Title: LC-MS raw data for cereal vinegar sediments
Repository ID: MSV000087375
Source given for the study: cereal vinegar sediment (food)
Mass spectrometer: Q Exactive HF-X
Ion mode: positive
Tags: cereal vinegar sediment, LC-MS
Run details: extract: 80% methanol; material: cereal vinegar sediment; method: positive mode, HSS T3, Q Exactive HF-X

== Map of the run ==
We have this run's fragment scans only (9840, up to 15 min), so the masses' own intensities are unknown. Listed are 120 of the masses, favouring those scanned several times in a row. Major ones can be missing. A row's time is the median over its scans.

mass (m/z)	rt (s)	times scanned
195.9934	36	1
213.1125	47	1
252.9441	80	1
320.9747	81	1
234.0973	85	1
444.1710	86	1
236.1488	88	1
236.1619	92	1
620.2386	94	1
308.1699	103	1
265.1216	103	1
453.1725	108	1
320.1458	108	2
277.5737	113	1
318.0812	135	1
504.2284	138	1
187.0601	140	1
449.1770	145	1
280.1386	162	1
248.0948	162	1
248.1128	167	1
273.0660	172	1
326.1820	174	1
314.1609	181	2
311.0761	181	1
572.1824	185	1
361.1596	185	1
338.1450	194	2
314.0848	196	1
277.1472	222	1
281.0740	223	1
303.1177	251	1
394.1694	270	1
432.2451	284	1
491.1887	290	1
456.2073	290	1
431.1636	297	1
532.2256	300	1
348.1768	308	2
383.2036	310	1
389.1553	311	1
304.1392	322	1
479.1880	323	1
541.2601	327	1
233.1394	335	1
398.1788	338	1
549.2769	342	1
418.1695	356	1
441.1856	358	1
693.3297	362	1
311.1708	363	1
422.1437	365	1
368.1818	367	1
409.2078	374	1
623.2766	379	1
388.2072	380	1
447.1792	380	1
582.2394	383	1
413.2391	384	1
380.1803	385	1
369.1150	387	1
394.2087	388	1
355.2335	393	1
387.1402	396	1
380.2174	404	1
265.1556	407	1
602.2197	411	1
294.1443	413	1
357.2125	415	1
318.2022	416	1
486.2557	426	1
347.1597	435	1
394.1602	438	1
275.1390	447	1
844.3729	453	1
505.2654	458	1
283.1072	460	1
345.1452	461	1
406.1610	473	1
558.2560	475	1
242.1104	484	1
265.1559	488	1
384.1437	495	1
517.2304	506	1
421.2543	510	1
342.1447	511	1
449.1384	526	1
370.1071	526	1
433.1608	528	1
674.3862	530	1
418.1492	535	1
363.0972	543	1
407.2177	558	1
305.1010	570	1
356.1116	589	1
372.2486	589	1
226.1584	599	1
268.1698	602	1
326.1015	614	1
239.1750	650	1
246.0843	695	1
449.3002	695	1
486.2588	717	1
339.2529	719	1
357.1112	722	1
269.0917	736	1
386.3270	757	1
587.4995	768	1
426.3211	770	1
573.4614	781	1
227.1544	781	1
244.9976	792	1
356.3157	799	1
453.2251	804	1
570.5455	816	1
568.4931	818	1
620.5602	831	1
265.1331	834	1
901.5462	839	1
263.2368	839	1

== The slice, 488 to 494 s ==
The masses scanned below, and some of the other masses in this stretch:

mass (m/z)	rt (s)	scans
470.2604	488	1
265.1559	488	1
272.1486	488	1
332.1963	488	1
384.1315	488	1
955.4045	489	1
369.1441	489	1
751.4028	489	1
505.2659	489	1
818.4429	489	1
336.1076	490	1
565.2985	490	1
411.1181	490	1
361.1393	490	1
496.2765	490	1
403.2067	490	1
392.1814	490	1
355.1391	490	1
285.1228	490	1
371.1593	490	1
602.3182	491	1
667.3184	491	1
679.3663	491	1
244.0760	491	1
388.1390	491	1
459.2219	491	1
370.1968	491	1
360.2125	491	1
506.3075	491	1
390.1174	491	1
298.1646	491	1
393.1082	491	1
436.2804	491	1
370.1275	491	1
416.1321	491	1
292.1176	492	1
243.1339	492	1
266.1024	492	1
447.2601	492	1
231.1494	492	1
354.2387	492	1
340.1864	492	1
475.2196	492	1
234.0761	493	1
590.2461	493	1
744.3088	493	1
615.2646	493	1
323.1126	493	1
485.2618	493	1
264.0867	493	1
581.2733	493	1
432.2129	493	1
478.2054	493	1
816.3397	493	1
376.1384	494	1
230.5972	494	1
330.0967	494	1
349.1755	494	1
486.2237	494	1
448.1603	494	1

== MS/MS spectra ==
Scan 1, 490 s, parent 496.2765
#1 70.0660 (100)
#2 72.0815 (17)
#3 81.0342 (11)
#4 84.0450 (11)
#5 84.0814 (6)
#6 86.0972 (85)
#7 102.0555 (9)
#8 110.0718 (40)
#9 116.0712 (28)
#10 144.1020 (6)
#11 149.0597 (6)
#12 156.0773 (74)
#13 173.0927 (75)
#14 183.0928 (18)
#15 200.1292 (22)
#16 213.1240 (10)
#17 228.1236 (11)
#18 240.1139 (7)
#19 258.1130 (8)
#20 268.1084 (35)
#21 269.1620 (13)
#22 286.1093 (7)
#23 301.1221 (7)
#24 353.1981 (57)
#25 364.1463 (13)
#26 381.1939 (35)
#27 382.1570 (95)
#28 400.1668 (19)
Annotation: Fragments with one fitting formula: 173.0927 C7H13N2O3+, 156.0773 C6H10N3O2+, 116.0712 C5H10NO2+, 110.0718 C5H8N3+, 102.0555 C4H8NO2+, 86.0972 C5H12N+, 84.0814 C5H10N+, 84.0450 C4H6NO+, 81.0342 C5H5O+, 72.0815 C4H10N+, 70.0660 C4H8N+. Commonly read as 110.0718 (histidine immonium), 86.0972 (leucine or isoleucine immonium), 70.0660 (proline immonium), though other structures fit.

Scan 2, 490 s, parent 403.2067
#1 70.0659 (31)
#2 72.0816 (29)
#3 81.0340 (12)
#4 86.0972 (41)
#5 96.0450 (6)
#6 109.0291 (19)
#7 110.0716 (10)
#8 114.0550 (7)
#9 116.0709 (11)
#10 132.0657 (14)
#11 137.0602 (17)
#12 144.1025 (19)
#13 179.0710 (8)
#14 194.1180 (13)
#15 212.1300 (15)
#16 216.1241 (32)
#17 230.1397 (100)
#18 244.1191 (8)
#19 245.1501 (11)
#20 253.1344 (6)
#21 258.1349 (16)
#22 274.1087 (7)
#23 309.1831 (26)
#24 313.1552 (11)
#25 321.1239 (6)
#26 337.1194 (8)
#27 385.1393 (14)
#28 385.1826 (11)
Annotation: Fragments with one fitting formula: 144.1025 C7H14NO2+, 132.0657 C5H10NO3+, 116.0709 C5H10NO2+, 114.0550 C5H8NO2+, 110.0716 C5H8N3+, 109.0291 C6H5O2+, 96.0450 C5H6NO+, 86.0972 C5H12N+, 81.0340 C5H5O+, 72.0816 C4H10N+, 70.0659 C4H8N+. Commonly read as 86.0972 (leucine or isoleucine immonium), 70.0659 (proline immonium), though other structures fit. Tentative formulas, best first: C18H31N2O8+, score 0.21.

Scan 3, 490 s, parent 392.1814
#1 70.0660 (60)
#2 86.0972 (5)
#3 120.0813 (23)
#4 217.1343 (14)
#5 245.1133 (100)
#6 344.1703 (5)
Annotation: Ion C19H26N3O6+, likely [M+H]+ of C19H25N3O6; structure open.
Ranked candidates for C19H25N3O6 [M+H]+: Pro-Phe-Glu, O=C(O)CCC(NC(=O)C(Cc1ccccc1)NC(=O)C1CCCN1)C(=O)O 0.09; Pro-Glu-Phe, O=C(O)CCC(NC(=O)C1CCCN1)C(=O)NC(Cc1ccccc1)C(=O)O 0.09; COC(=O)C(CC(=O)O)NC(=O)C1CCCN1C(=O)C(N)Cc1ccccc1 (in silico) 0.03; other 0.79
Peak assignments: 70.0660 = C4H8N+; 86.0972 = C5H12N+; 120.0813 = C8H10N+; 217.1343 = C13H17N2O+ (loss of C6H9NO5); 245.1133 = C10H17N2O5+ (loss of C9H9NO)

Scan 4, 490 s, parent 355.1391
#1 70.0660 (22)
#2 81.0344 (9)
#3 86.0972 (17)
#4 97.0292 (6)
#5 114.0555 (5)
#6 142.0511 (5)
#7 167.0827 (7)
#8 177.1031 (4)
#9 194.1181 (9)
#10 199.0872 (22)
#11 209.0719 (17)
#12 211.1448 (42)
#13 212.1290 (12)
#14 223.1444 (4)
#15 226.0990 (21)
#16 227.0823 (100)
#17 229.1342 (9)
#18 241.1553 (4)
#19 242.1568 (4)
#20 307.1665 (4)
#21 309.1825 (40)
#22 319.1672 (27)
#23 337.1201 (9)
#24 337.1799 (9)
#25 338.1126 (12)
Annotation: Fragments with one fitting formula: 167.0827 C8H11N2O2+, 114.0555 C5H8NO2+, 97.0292 C5H5O2+, 86.0972 C5H12N+, 81.0344 C5H5O+, 70.0660 C4H8N+. Commonly read as 86.0972 (leucine or isoleucine immonium), 70.0660 (proline immonium), though other structures fit.

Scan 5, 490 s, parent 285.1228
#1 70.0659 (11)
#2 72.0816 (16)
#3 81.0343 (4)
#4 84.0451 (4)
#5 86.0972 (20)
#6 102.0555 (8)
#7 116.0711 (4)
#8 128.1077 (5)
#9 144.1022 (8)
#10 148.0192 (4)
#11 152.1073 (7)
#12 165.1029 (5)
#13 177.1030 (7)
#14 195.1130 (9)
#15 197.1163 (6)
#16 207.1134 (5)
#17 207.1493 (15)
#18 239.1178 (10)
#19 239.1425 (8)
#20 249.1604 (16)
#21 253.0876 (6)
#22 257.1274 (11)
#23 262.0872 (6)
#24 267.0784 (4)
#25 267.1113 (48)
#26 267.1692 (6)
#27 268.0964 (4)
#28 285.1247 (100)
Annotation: Ion formula probably C16H17N2O3+. Possibly formed in the source.

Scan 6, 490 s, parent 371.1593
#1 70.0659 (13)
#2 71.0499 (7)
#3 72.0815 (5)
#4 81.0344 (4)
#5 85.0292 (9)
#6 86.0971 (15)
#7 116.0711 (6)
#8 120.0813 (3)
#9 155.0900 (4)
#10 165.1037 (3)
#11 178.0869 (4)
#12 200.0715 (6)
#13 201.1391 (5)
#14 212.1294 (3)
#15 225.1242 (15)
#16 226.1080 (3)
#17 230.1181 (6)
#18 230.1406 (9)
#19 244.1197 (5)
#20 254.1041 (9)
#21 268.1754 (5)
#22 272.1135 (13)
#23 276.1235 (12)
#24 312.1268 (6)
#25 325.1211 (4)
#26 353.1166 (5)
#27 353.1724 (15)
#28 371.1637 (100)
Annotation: Ion formula probably C20H23N2O5+.
Peak assignments: 70.0659 = C4H8N+; 71.0499 = C4H7O+; 72.0815 = C4H10N+; 81.0344 = C5H5O+; 85.0292 = C4H5O2+; 86.0971 = C5H12N+; 116.0711 = C5H10NO2+; 120.0813 = C8H10N+; 165.1037 = C9H13N2O+; 178.0869 = C10H12NO2+ (loss of C10H11NO3); 200.0715 = C12H10NO2+ (loss of C8H13NO3); 201.1391 = C13H17N2+ (loss of C7H6O5); 212.1294 = C11H18NO3+ (loss of C9H5NO2); 225.1242 = C11H17N2O3+ (loss of C9H6O2); 226.1080 = C11H16NO4+ (loss of C9H7NO); 230.1181 = C14H16NO2+ (loss of C6H7NO3); 244.1197 = C11H18NO5+ (loss of C9H5N); 254.1041 = C12H16NO5+ (loss of C8H7N); 276.1235 = C15H18NO4+ (loss of C5H5NO); 371.1637 = C20H23N2O5+ precursor

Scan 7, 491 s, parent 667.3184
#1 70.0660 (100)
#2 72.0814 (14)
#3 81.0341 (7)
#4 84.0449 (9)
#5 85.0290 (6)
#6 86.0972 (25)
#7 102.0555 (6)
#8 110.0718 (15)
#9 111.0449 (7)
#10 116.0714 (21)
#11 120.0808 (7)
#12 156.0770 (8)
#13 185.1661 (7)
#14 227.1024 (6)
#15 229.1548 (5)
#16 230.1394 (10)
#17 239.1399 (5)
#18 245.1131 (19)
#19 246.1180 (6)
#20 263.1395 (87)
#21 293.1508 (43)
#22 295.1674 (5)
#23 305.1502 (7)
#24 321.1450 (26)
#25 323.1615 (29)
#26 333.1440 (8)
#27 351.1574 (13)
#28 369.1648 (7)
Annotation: Fragments with one fitting formula: 156.0770 C6H10N3O2+, 120.0808 C8H10N+, 116.0714 C5H10NO2+, 111.0449 C6H7O2+, 110.0718 C5H8N3+, 102.0555 C4H8NO2+, 86.0972 C5H12N+, 85.0290 C4H5O2+, 84.0449 C4H6NO+, 81.0341 C5H5O+, 72.0814 C4H10N+, 70.0660 C4H8N+. Commonly read as 86.0972 (leucine or isoleucine immonium), 70.0660 (proline immonium), though other structures fit. Tentative formulas, best first: C31H47N4O12+, score 0.08.

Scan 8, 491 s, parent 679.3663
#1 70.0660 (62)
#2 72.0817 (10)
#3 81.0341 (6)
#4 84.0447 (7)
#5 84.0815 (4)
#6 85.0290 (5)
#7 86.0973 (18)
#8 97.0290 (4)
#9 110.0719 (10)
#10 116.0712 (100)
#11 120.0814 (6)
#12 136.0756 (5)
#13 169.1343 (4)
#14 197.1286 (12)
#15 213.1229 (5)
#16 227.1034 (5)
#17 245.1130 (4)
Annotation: Ion formula probably C32H51N6O10+.
Peak assignments: 70.0660 = C4H8N+; 72.0817 = C4H10N+; 81.0341 = C5H5O+; 84.0447 = C4H6NO+; 84.0815 = C5H10N+; 85.0290 = C4H5O2+; 86.0973 = C5H12N+; 97.0290 = C5H5O2+; 110.0719 = C5H8N3+; 116.0712 = C5H10NO2+; 120.0814 = C8H10N+; 136.0756 = C8H10NO+; 169.1343 = C9H17N2O+; 197.1286 = C10H17N2O2+; 227.1034 = C10H15N2O4+

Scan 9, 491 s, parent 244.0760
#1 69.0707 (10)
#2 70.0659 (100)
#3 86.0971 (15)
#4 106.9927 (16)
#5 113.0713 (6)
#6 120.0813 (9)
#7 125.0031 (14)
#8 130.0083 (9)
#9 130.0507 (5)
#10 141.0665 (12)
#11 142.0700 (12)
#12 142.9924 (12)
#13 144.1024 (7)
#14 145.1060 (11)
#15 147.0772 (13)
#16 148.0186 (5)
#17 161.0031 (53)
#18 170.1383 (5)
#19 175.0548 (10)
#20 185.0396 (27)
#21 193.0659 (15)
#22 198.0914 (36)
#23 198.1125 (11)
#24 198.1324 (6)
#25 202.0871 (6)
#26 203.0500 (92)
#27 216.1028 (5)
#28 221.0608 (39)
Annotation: Fragments with one fitting formula: 144.1024 C7H14NO2+, 141.0665 C6H9N2O2+, 130.0507 C5H8NO3+, 120.0813 C8H10N+, 113.0713 C5H9N2O+, 86.0971 C5H12N+, 70.0659 C4H8N+, 69.0707 C5H9+. Commonly read as 70.0659 (proline immonium), though other structures fit.

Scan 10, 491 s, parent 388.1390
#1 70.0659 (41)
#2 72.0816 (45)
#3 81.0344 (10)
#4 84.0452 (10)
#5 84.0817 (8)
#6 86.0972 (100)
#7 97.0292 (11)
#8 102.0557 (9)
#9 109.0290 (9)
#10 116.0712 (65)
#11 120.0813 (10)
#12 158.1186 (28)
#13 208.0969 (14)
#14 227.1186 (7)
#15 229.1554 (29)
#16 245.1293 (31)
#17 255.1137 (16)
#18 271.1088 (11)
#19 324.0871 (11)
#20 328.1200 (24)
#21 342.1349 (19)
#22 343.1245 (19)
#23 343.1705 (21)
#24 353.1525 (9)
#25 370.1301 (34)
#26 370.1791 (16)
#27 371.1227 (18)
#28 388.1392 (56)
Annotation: Precursor loses H2O to 370.1301, CH2O2 to 342.1349, C2H4O2 to 328.1200. Fragments with one fitting formula: 158.1186 C8H16NO2+, 120.0813 C8H10N+, 116.0712 C5H10NO2+, 109.0290 C6H5O2+, 102.0557 C4H8NO2+, 97.0292 C5H5O2+, 86.0972 C5H12N+, 84.0817 C5H10N+, 84.0452 C4H6NO+, 81.0344 C5H5O+, 72.0816 C4H10N+, 70.0659 C4H8N+. Commonly read as 86.0972 (leucine or isoleucine immonium), 70.0659 (proline immonium), though other structures fit.

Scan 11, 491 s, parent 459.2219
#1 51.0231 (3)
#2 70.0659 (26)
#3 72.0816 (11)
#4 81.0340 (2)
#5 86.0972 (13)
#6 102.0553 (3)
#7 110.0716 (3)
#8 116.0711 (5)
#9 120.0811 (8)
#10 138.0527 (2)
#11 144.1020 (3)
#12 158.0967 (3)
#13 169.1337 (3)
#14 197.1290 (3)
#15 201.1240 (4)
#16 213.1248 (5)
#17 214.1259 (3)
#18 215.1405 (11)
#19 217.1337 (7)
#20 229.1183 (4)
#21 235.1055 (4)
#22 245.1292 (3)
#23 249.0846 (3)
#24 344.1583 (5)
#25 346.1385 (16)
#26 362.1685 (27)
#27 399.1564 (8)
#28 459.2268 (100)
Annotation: Fragments with one fitting formula: 158.0967 C11H12N+, 120.0811 C8H10N+, 116.0711 C5H10NO2+, 110.0716 C5H8N3+, 102.0553 C4H8NO2+, 86.0972 C5H12N+, 81.0340 C5H5O+, 72.0816 C4H10N+, 70.0659 C4H8N+, 51.0231 C4H3+. Commonly read as 120.0811 (phenylalanine immonium), 86.0972 (leucine or isoleucine immonium), 70.0659 (proline immonium), though other structures fit.

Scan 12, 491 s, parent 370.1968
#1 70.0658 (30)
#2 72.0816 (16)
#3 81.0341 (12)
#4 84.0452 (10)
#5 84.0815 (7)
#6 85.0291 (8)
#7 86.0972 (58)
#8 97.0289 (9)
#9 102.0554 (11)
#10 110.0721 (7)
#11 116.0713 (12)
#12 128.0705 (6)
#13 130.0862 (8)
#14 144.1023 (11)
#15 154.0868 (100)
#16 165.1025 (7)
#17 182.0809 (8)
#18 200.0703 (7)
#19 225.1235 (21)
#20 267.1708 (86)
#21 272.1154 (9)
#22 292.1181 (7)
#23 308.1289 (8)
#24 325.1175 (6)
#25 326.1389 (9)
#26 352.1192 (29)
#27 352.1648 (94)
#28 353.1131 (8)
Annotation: Fragments with one fitting formula: 154.0868 C8H12NO2+, 144.1023 C7H14NO2+, 116.0713 C5H10NO2+, 110.0721 C5H8N3+, 102.0554 C4H8NO2+, 97.0289 C5H5O2+, 86.0972 C5H12N+, 85.0291 C4H5O2+, 84.0815 C5H10N+, 84.0452 C4H6NO+, 81.0341 C5H5O+, 72.0816 C4H10N+, 70.0658 C4H8N+. Commonly read as 86.0972 (leucine or isoleucine immonium), 70.0658 (proline immonium), though other structures fit. Tentative formulas, best first: C17H28N3O6+, score 0.47.

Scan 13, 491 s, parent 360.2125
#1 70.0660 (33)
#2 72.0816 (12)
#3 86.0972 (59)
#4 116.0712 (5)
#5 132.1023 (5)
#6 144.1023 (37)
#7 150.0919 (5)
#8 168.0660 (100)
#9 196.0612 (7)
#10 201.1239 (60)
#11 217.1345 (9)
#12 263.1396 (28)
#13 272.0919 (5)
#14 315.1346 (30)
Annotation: Ion formula probably C16H30N3O6+.
Ranked candidates for C16H29N3O6 [M+H]+: Leu-Asp-Leu, CC(C)CC(N)C(=O)NC(CC(=O)O)C(=O)NC(CC(C)C)C(=O)O 0.16; Asp-Ile-Leu, CCC(C)C(NC(=O)C(N)CC(=O)O)C(=O)NC(CC(C)C)C(=O)O 0.08; Leu-Asp-Ile, CCC(C)C(NC(=O)C(CC(=O)O)NC(=O)C(N)CC(C)C)C(=O)O 0.08; Ile-Asp-Ile, CCC(C)C(N)C(=O)NC(CC(=O)O)C(=O)NC(C(=O)O)C(C)CC 0.07; Ile-Asp-Leu, CCC(C)C(N)C(=O)NC(CC(=O)O)C(=O)NC(CC(C)C)C(=O)O 0.04; other 0.57
Peak assignments: 70.0660 = C4H8N+; 72.0816 = C4H10N+; 86.0972 = C5H12N+; 116.0712 = C5H10NO2+; 132.1023 = C6H14NO2+; 144.1023 = C7H14NO2+; 150.0919 = C9H12NO+; 168.0660 = C8H10NO3+ (loss of C8H20N2O3); 196.0612 = C9H10NO4+; 201.1239 = C9H17N2O3+ (loss of C7H13NO3); 217.1345 = C13H17N2O+; 263.1396 = C14H19N2O3+

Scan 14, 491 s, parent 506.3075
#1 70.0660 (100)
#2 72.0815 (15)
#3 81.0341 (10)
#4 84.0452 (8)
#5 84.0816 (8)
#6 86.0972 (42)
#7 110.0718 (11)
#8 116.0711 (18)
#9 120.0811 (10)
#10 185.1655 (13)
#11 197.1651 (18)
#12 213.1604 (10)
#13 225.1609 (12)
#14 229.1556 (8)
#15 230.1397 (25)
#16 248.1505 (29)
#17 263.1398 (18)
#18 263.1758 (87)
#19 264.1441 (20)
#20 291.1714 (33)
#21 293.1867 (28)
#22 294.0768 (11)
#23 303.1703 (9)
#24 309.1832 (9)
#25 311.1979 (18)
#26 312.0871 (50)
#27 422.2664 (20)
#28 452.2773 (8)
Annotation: Fragments with one fitting formula: 120.0811 C8H10N+, 116.0711 C5H10NO2+, 110.0718 C5H8N3+, 86.0972 C5H12N+, 84.0816 C5H10N+, 84.0452 C4H6NO+, 81.0341 C5H5O+, 72.0815 C4H10N+, 70.0660 C4H8N+. Commonly read as 86.0972 (leucine or isoleucine immonium), 70.0660 (proline immonium), though other structures fit.

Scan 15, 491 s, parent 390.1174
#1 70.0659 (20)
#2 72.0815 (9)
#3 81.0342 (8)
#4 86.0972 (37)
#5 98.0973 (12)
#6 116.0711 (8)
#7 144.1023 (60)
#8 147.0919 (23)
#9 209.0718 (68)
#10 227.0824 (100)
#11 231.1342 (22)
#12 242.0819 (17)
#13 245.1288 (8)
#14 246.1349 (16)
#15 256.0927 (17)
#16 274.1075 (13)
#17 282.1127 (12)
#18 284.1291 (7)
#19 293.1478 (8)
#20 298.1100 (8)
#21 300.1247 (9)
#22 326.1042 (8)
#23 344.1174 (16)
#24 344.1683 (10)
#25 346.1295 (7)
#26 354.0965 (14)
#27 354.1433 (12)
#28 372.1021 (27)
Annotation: Precursor loses HCl to 354.1433. Fragments with one fitting formula: 147.0919 C9H11N2+, 144.1023 C7H14NO2+, 116.0711 C5H10NO2+, 98.0973 C6H12N+, 86.0972 C5H12N+, 81.0342 C5H5O+, 72.0815 C4H10N+, 70.0659 C4H8N+. Commonly read as 86.0972 (leucine or isoleucine immonium), 70.0659 (proline immonium), though other structures fit. Tentative formulas, best first: C13H21N5O7P+, score 0.17.

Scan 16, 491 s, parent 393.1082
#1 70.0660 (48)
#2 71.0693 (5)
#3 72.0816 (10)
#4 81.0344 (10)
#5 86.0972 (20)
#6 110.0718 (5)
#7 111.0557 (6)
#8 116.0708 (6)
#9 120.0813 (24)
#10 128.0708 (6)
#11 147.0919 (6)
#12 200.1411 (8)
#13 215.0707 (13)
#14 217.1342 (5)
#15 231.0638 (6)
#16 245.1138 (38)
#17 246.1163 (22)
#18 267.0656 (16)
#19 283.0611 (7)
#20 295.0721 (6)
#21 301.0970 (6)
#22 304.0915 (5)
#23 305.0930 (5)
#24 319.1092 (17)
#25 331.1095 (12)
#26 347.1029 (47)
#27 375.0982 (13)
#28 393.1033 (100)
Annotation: Precursor loses C2H2O3 to 319.1092. Fragments with one fitting formula: 147.0919 C9H11N2+, 128.0708 C6H10NO2+, 120.0813 C8H10N+, 116.0708 C5H10NO2+, 111.0557 C5H7N2O+, 110.0718 C5H8N3+, 86.0972 C5H12N+, 81.0344 C5H5O+, 72.0816 C4H10N+, 70.0660 C4H8N+. Commonly read as 120.0813 (phenylalanine immonium), 86.0972 (leucine or isoleucine immonium), 70.0660 (proline immonium), though other structures fit. Tentative formulas, best first: C19H19F2N2O3S+, score 0.29.

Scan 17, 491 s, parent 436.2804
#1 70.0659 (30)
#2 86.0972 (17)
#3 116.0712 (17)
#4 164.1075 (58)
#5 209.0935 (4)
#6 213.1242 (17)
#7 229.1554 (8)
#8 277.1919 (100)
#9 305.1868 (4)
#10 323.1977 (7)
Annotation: Tentative formulas, best first: C23H38N3O5+, score 0.71. Top candidate: [M+H]+ of C23H37N3O5. Under C23H38N3O5+: fragments: 323.1977 C17H27N2O4+, 305.1868 C17H25N2O3+, 277.1919 C16H25N2O2+, 229.1554 C11H21N2O3+, 213.1242 C10H17N2O3+, 209.0935 C10H13N2O3+, 164.1075 C10H14NO+, 116.0712 C5H10NO2+, 86.0972 C5H12N+, 70.0659 C4H8N+.

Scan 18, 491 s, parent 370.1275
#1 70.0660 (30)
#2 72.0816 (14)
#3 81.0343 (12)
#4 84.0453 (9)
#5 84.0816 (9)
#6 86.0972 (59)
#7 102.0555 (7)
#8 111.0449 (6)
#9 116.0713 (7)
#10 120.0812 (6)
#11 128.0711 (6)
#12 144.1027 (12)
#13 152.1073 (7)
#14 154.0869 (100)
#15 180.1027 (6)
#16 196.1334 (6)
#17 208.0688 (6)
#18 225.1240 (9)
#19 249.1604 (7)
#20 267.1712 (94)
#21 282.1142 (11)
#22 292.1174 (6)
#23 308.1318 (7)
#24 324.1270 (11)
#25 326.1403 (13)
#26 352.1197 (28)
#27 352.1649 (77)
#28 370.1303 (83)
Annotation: Precursor loses H2O to 352.1197, CO2 to 326.1403. Fragments with one fitting formula: 154.0869 C8H12NO2+, 152.1073 C9H14NO+, 144.1027 C7H14NO2+, 128.0711 C6H10NO2+, 120.0812 C8H10N+, 116.0713 C5H10NO2+, 111.0449 C6H7O2+, 102.0555 C4H8NO2+, 86.0972 C5H12N+, 84.0816 C5H10N+, 84.0453 C4H6NO+, 81.0343 C5H5O+, 72.0816 C4H10N+. Commonly read as 86.0972 (leucine or isoleucine immonium), though other structures fit.

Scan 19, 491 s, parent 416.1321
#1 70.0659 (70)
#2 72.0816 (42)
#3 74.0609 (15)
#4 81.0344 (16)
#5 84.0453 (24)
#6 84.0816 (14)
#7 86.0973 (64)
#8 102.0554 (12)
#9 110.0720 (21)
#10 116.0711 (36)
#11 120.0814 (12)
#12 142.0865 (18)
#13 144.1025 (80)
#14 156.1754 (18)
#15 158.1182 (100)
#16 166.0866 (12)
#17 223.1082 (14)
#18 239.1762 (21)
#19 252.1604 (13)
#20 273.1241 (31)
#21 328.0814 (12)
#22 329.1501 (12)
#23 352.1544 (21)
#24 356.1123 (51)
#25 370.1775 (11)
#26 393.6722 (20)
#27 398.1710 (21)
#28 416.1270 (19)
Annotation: Precursor loses C2H4O2 to 356.1123. Fragments with one fitting formula: 158.1182 C8H16NO2+, 156.1754 C10H22N+, 144.1025 C7H14NO2+, 142.0865 C7H12NO2+, 120.0814 C8H10N+, 116.0711 C5H10NO2+, 110.0720 C5H8N3+, 102.0554 C4H8NO2+, 86.0973 C5H12N+, 84.0816 C5H10N+, 84.0453 C4H6NO+, 74.0609 C3H8NO+, 72.0816 C4H10N+, 70.0659 C4H8N+. Commonly read as 110.0720 (histidine immonium), 86.0973 (leucine or isoleucine immonium), 84.0453 (glutamate or glutamine fragment), though other structures fit.

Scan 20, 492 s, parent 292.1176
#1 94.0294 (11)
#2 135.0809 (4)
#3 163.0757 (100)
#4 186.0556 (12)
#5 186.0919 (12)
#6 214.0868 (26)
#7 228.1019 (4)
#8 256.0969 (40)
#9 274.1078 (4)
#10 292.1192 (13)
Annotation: The ion is C15H18NO5+.
Peak assignments: 94.0294 = C5H4NO+ (loss of C10H14O4); 135.0809 = C9H11O+ (loss of C6H7NO4); 163.0757 = C10H11O2+ (loss of C5H7NO3); 186.0556 = C11H8NO2+ (loss of C4H10O3); 186.0919 = C12H12NO+ (loss of C3H6O4); 214.0868 = C13H12NO2+ (loss of C2H6O3); 274.1078 = C15H16NO4+ (loss of H2O); 292.1192 = C15H18NO5+ precursor

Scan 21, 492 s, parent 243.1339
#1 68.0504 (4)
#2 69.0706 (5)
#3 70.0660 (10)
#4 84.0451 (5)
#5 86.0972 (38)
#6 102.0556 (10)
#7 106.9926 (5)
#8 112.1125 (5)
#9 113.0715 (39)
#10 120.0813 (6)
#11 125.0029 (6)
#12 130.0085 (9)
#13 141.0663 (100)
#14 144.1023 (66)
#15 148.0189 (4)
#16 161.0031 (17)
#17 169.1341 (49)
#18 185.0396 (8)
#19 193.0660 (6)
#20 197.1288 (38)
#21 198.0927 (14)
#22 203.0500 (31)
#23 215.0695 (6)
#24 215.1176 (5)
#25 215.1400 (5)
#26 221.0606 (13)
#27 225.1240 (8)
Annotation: The ion is C11H19N2O4+.
Peak assignments: 68.0504 = C4H6N+ (loss of C7H13NO4); 69.0706 = C5H9+ (loss of C6H10N2O4); 70.0660 = C4H8N+ (loss of C7H11NO4); 84.0451 = C4H6NO+ (loss of C7H13NO3); 86.0972 = C5H12N+ (loss of C6H7NO4); 102.0556 = C4H8NO2+ (loss of C7H11NO2); 112.1125 = C7H14N+ (loss of C4H5NO4); 113.0715 = C5H9N2O+ (loss of C6H10O3); 120.0813 = C8H10N+ (loss of C3H9NO4); 141.0663 = C6H9N2O2+ (loss of C5H10O2); 144.1023 = C7H14NO2+ (loss of C4H5NO2); 169.1341 = C9H17N2O+ (loss of C2H2O3); 197.1288 = C10H17N2O2+ (loss of CH2O2); 215.1400 = C10H19N2O3+ (loss of CO); 225.1240 = C11H17N2O3+ (loss of H2O)

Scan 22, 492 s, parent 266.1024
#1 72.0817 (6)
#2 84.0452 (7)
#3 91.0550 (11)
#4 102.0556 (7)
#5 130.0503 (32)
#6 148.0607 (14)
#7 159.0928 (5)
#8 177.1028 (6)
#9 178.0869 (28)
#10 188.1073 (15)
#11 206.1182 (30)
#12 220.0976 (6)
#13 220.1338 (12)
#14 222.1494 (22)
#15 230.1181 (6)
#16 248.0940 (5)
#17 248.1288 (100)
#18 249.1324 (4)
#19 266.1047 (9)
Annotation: The ion is C13H16NO5+.

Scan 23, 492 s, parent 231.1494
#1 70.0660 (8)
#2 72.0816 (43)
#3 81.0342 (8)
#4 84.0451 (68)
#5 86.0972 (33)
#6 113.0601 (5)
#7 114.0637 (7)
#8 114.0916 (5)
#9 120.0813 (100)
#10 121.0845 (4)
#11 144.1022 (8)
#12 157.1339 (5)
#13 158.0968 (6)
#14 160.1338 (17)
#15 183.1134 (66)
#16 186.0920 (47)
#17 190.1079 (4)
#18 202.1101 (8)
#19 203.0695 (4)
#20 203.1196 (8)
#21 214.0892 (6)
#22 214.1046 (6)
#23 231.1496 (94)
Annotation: Ion formula probably C14H19N2O+.
Peak assignments: 70.0660 = C4H8N+ (loss of C10H11NO); 72.0816 = C4H10N+ (loss of C10H9NO); 81.0342 = C5H5O+ (loss of C9H14N2); 84.0451 = C4H6NO+ (loss of C10H13N); 86.0972 = C5H12N+ (loss of C9H7NO); 114.0916 = C6H12NO+ (loss of C8H7N); 120.0813 = C8H10N+ (loss of C6H9NO); 158.0968 = C11H12N+ (loss of C3H7NO); 186.0920 = C12H12NO+ (loss of C2H7N); 203.1196 = C12H15N2O+ (loss of C2H4); 231.1496 = C14H19N2O+ precursor

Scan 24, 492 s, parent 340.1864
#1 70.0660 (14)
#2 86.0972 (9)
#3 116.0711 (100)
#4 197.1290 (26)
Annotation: [M+H]+ of C16H25N3O5; a weak lead is CCC(C)C(NC(=O)C1CCC(=O)N1)C(=O)N1CCCC1C(=O)O or something close to it.
Peak assignments: 70.0660 = C4H8N+; 86.0972 = C5H12N+; 116.0711 = C5H10NO2+; 197.1290 = C10H17N2O2+ (loss of C6H9NO3)

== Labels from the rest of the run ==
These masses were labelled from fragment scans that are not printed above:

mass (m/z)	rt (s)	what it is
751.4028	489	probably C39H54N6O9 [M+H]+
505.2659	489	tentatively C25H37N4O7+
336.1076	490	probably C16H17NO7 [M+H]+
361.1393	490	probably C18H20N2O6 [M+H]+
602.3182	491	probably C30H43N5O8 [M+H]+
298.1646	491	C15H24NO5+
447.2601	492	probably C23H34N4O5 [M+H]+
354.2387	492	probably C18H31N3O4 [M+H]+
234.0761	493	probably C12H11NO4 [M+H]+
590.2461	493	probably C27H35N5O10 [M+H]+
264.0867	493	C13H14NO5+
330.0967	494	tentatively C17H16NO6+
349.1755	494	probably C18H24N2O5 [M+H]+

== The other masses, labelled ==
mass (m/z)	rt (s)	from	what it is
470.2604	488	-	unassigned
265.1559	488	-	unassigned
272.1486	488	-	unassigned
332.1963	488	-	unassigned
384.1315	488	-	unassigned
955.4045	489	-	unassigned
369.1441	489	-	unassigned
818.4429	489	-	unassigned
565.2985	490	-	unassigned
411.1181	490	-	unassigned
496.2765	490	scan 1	unassigned
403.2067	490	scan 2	unassigned
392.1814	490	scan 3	probably C19H25N3O6 [M+H]+
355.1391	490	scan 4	unassigned
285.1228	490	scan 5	tentatively C16H17N2O3+
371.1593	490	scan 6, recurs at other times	tentatively C20H23N2O5+ (perhaps background, or a peak's tail)
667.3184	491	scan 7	unassigned
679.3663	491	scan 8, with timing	probably [2M+H]+ of the molecule that gives 340.1864 (tentatively CCC(C)C(NC(=O)C1CCC(=O)N1)C(=O)N1CCCC1C(=O)O or an isomer)
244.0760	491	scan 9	unassigned
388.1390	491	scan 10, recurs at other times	unassigned (perhaps background, or a peak's tail)
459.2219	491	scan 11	unassigned
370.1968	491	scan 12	unassigned
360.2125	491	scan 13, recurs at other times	tentatively C16H30N3O6+ (perhaps background, or a peak's tail)
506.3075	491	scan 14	unassigned
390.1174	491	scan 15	unassigned
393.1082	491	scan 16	unassigned
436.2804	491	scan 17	unassigned
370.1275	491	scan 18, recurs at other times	unassigned (perhaps background, or a peak's tail)
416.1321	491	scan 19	unassigned
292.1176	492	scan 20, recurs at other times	C15H18NO5+ (perhaps background, or a peak's tail)
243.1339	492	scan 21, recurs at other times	C11H19N2O4+ (perhaps background, or a peak's tail)
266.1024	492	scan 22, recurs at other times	probably C13H16NO5+ (perhaps background, or a peak's tail)
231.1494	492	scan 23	tentatively C14H19N2O+
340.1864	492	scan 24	tentatively CCC(C)C(NC(=O)C1CCC(=O)N1)C(=O)N1CCCC1C(=O)O or an isomer, C16H25N3O5 [M+H]+
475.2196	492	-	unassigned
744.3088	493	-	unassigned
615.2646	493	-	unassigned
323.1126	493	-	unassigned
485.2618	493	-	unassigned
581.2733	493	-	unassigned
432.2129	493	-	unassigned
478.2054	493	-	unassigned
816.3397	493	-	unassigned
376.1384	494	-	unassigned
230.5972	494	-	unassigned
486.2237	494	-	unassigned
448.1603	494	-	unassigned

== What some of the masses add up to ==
- At 492 s, 2 masses probably come from one molecule, tentatively CCC(C)C(NC(=O)C1CCC(=O)N1)C(=O)N1CCCC1C(=O)O or an isomer (C16H25N3O5): 340.1864 [M+H]+ and 679.3663 [2M+H]+.